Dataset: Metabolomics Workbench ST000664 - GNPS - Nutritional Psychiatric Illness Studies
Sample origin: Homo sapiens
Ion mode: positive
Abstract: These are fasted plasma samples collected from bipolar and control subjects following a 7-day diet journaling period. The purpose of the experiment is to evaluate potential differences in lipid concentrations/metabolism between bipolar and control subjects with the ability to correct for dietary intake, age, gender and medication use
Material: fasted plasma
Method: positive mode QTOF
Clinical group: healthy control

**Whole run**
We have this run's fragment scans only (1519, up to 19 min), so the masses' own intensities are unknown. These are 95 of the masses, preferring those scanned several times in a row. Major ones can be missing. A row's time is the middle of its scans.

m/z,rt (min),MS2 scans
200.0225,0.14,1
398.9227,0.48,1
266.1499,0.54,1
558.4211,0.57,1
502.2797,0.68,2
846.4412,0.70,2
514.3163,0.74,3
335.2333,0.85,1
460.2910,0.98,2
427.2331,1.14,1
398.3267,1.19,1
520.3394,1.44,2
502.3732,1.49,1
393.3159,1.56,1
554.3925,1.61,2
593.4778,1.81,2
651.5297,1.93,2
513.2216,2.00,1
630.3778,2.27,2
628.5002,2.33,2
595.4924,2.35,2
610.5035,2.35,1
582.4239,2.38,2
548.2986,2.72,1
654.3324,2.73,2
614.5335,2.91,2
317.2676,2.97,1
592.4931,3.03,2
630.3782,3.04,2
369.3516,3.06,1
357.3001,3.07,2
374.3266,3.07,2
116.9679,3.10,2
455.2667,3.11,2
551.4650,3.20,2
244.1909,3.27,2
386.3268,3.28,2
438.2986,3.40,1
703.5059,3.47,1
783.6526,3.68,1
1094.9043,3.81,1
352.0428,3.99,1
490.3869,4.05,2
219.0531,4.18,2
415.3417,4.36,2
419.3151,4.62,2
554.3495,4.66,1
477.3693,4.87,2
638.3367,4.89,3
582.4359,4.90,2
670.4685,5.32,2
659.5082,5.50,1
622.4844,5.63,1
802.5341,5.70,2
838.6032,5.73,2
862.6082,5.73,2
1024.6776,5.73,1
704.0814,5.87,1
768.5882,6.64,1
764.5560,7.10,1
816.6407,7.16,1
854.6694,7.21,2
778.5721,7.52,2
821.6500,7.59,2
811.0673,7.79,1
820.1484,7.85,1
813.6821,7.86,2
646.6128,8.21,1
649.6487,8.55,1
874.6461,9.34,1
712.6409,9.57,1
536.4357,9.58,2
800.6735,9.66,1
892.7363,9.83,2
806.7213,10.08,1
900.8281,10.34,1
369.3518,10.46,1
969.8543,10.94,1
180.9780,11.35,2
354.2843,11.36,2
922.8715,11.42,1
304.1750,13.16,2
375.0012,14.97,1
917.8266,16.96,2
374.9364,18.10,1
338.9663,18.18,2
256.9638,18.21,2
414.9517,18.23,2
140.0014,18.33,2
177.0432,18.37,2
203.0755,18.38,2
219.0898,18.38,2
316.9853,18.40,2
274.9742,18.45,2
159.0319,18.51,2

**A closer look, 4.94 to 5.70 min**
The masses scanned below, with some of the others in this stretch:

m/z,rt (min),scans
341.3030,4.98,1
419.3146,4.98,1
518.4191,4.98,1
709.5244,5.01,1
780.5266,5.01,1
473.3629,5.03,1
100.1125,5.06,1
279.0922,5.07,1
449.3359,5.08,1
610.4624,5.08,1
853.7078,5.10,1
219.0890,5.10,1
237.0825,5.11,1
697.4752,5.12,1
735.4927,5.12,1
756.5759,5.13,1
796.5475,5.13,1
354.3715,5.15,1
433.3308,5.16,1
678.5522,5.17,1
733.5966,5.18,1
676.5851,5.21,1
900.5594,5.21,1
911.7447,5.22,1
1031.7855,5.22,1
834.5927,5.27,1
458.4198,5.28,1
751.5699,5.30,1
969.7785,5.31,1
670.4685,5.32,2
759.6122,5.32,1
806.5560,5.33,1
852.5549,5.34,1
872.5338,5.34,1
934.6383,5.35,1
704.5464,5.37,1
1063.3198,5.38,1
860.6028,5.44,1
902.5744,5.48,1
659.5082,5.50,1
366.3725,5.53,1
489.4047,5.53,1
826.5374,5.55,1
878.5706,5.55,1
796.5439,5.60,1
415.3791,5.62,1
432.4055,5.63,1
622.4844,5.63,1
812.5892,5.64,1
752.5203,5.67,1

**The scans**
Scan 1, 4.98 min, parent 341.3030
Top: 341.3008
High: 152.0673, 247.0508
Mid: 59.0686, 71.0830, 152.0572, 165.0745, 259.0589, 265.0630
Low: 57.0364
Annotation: Tentative composition C21H41O3+. The call may need more than this one scan.

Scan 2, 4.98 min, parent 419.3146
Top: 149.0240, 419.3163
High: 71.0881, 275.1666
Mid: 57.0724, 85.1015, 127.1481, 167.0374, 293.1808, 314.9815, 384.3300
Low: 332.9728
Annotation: Tentatively Diisononyl phthalate, CC(C)CCCCCCOC(=O)c1ccccc1C(=O)OCCCCCCC(C)C or a related isomer (C26H42O4, [M+H]+). The call may need more than this one scan.
Ranked candidates for C26H42O4 [M+H]+: 40% Diisononyl phthalate, CC(C)CCCCCCOC(=O)c1ccccc1C(=O)OCCCCCCC(C)C; 6% Bis(3,5,5-trimethylhexyl) phthalate, CC(CCOC(=O)c1ccccc1C(=O)OCCC(C)CC(C)(C)C)CC(C)(C)C; 54% not listed
Assigned peaks: 85.1015 C6H13+; 127.1481 C9H19+; 149.0240 C8H5O3+; 275.1666 C17H23O3+; 419.3163 C26H43O4+ precursor

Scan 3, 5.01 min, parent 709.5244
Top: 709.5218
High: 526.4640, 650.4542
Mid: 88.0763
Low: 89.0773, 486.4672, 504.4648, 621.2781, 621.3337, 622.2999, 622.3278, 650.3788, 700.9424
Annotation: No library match. No confident formula. Mass differences fit C3H9N to 650.4542. By mass alone: 88.0763 C4H10NO+.

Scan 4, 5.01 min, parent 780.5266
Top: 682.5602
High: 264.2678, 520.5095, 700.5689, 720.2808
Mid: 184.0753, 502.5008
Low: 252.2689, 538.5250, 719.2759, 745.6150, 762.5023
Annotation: Ion C40H78NO11S+, likely [M+H]+ of C40H77NO11S; structure open. Class: Sphingolipids.
Assigned peaks: 184.0753 C12H10NO+; 264.2678 C18H34N+; 502.5008 C34H64NO+; 520.5095 C34H66NO2+; 682.5602 C40H76NO7+; 700.5689 C40H78NO8+

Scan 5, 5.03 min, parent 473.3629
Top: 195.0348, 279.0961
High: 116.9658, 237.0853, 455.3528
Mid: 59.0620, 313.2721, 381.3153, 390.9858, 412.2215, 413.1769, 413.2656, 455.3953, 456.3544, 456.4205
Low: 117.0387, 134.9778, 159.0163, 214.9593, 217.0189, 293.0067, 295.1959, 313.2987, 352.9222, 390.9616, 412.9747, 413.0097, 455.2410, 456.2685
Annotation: Composition C30H49O4+; not identified further. This scan alone may not settle the call.

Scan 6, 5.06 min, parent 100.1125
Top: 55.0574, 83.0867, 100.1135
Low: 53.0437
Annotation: Composition C6H14N+; not identified further.

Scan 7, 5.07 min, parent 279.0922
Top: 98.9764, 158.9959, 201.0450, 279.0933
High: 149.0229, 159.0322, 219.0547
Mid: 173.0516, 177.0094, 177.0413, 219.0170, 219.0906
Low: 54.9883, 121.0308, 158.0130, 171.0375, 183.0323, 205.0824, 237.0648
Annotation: Composition C18H16OP+; not identified further. Some main peaks are unassigned, so the spectrum may be mixed.

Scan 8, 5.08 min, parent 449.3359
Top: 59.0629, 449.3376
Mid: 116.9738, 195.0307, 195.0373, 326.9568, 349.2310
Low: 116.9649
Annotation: Tentative composition C29H46NaO2+. This ion alone may not settle the call.

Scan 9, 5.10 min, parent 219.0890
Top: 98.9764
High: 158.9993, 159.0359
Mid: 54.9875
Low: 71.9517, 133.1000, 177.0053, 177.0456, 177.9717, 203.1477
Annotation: Reads as metal adduct ion.

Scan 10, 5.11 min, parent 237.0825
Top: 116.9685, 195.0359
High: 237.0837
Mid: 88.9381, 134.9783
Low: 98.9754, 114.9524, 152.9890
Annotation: Reads as inorganic or metal-containing ion.

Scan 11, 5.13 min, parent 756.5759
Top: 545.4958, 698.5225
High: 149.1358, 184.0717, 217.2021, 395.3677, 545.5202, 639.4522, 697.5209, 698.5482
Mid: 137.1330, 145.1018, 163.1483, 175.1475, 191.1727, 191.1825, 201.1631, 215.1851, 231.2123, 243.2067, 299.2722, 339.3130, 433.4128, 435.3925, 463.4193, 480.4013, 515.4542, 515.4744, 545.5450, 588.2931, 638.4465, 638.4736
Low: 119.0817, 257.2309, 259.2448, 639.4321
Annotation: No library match. No confident formula. By mass alone: 163.1483 C12H19+, 145.1018 C11H13+, 137.1330 C10H17+.

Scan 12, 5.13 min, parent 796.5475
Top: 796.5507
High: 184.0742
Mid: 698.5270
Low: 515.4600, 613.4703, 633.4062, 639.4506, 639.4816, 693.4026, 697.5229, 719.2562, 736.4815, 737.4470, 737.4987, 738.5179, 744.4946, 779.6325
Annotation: Ion C44H79NO9P+, likely [M+H]+ of C44H78NO9P; structure open.
Assigned peaks: 184.0742 C5H15NO4P+; 515.4600 C31H64O3P+; 744.4946 C43H71NO7P+; 796.5507 C44H79NO9P+ precursor

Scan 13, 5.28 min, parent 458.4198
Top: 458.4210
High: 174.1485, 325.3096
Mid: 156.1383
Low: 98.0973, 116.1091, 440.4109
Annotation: Ion C27H56NO4+, likely [M+H]+ of C27H55NO4; structure open. Class: Fatty Acyls.
Ranked candidates for C27H55NO4 [M+H]+: 10% CCCCCCCCCCCCCCCCCC(=O)OC(C)CN(CC(C)O)CC(C)O (in silico); 90% not listed
Assigned peaks: 98.0973 C6H12N+; 156.1383 C9H18NO+; 174.1485 C9H20NO2+; 325.3096 C21H41O2+; 440.4109 C27H54NO3+; 458.4210 C27H56NO4+ precursor

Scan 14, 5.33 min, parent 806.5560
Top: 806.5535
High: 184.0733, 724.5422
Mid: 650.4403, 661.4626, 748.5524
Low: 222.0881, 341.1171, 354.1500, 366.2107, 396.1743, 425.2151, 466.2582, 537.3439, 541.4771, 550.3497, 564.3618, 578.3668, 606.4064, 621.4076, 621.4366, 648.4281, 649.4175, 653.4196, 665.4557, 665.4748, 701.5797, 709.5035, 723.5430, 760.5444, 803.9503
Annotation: Tentative composition C42H81NO11P+.
Assigned peaks: 184.0733 C5H15NO4P+; 222.0881 C8H17NO4P+; 541.4771 C33H66O3P+; 550.3497 C27H53NO8P+; 578.3668 C25H57NO11P+; 650.4403 C33H65NO9P+; 665.4748 C35H70O9P+; 748.5524 C40H79NO9P+; 760.5444 C41H79NO9P+; 806.5535 C42H81NO11P+ precursor

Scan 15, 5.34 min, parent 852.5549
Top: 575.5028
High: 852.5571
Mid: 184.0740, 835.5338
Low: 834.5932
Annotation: Ion C43H83NO13P+, likely [M+NH4]+ of C43H79O13P; structure open. Class: Glycerophospholipids.
Assigned peaks: 184.0740 C5H15NO4P+; 575.5028 C37H67O4+; 835.5338 C43H80O13P+; 852.5571 C43H83NO13P+ precursor

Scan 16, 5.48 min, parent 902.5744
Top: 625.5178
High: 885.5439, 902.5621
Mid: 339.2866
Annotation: Ion C47H85NO13P+, likely [M+NH4]+ of C47H81O13P; structure open. Class: Glycerophospholipids.
Assigned peaks: 885.5439 C47H82O13P+

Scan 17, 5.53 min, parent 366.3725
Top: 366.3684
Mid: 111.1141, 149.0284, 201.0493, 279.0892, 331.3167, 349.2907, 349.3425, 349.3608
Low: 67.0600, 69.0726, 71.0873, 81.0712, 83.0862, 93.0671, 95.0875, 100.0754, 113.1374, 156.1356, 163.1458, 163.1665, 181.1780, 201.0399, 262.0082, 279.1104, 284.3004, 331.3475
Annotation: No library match. No confident formula. By mass alone: 83.0862 C6H11+, 81.0712 C6H9+.

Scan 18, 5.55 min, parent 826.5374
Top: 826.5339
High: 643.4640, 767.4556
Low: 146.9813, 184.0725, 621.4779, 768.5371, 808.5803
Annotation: Ion C46H78NNaO8P+, likely [M+Na]+ of C46H78NO8P; structure open. Class: Glycerophospholipids.
Assigned peaks: 146.9813 C2H5NaO4P+; 826.5339 C46H78NNaO8P+ precursor

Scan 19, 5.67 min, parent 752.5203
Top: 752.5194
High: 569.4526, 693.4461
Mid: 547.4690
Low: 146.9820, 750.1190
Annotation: Ion C40H76NNaO8P+, likely [M+Na]+ of C40H76NO8P; structure open. Class: Glycerophospholipids.
Assigned peaks: 146.9820 C2H5NaO4P+; 693.4461 C37H67NaO8P+; 752.5194 C40H76NNaO8P+ precursor

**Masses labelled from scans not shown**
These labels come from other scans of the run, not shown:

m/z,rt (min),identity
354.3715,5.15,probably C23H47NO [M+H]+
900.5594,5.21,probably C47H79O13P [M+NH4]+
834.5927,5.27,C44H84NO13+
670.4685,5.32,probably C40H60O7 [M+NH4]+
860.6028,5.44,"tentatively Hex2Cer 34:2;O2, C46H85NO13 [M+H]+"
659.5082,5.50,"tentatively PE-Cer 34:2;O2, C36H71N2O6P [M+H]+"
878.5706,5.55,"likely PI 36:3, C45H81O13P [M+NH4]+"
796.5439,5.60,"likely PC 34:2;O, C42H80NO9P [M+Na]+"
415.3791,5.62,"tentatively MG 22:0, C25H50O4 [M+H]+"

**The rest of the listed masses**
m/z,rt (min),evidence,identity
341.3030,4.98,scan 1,tentatively C21H41O3+
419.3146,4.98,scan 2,"tentatively Diisononyl phthalate or an isomer, C26H42O4 [M+H]+, usually a lab contaminant"
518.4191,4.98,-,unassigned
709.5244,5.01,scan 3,unassigned
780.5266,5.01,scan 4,probably C40H77NO11S [M+H]+
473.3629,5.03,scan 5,probably C30H49O4+
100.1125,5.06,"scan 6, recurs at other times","probably C6H14N+ (perhaps background, or a peak's tail)"
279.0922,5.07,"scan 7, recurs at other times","probably C18H16OP+ (the spectrum may be mixed) (perhaps background, or a peak's tail)"
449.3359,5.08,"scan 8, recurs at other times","tentatively C29H46NaO2+ (perhaps background, or a peak's tail)"
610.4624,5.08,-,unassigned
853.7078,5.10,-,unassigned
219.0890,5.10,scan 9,probably a metal adduct ion
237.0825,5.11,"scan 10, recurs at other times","probably an inorganic or metal-containing ion (perhaps background, or a peak's tail)"
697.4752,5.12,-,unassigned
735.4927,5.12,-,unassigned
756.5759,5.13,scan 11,unassigned
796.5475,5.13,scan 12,probably C44H78NO9P [M+H]+
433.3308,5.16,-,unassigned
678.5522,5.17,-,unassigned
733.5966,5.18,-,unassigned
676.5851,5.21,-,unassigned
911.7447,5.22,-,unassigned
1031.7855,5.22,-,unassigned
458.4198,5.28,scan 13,probably C27H55NO4 [M+H]+
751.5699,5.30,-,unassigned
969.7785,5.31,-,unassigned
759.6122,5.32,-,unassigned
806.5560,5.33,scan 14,tentatively C42H81NO11P+
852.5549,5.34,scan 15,probably C43H79O13P [M+NH4]+
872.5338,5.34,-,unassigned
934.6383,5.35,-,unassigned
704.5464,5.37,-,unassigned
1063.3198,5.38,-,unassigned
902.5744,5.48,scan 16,probably C47H81O13P [M+NH4]+
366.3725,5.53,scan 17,unassigned
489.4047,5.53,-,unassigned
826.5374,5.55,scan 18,probably C46H78NO8P [M+Na]+
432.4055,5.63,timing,probably [M+NH4]+ of the molecule that gives 415.3791 (tentatively MG 22:0)
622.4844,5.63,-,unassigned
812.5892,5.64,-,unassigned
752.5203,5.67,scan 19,probably C40H76NO8P [M+Na]+

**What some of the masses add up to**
- At 5.62 min, 2 masses probably come from one molecule, tentatively MG 22:0 (C25H50O4): 415.3791 [M+H]+ and 432.4055 [M+NH4]+.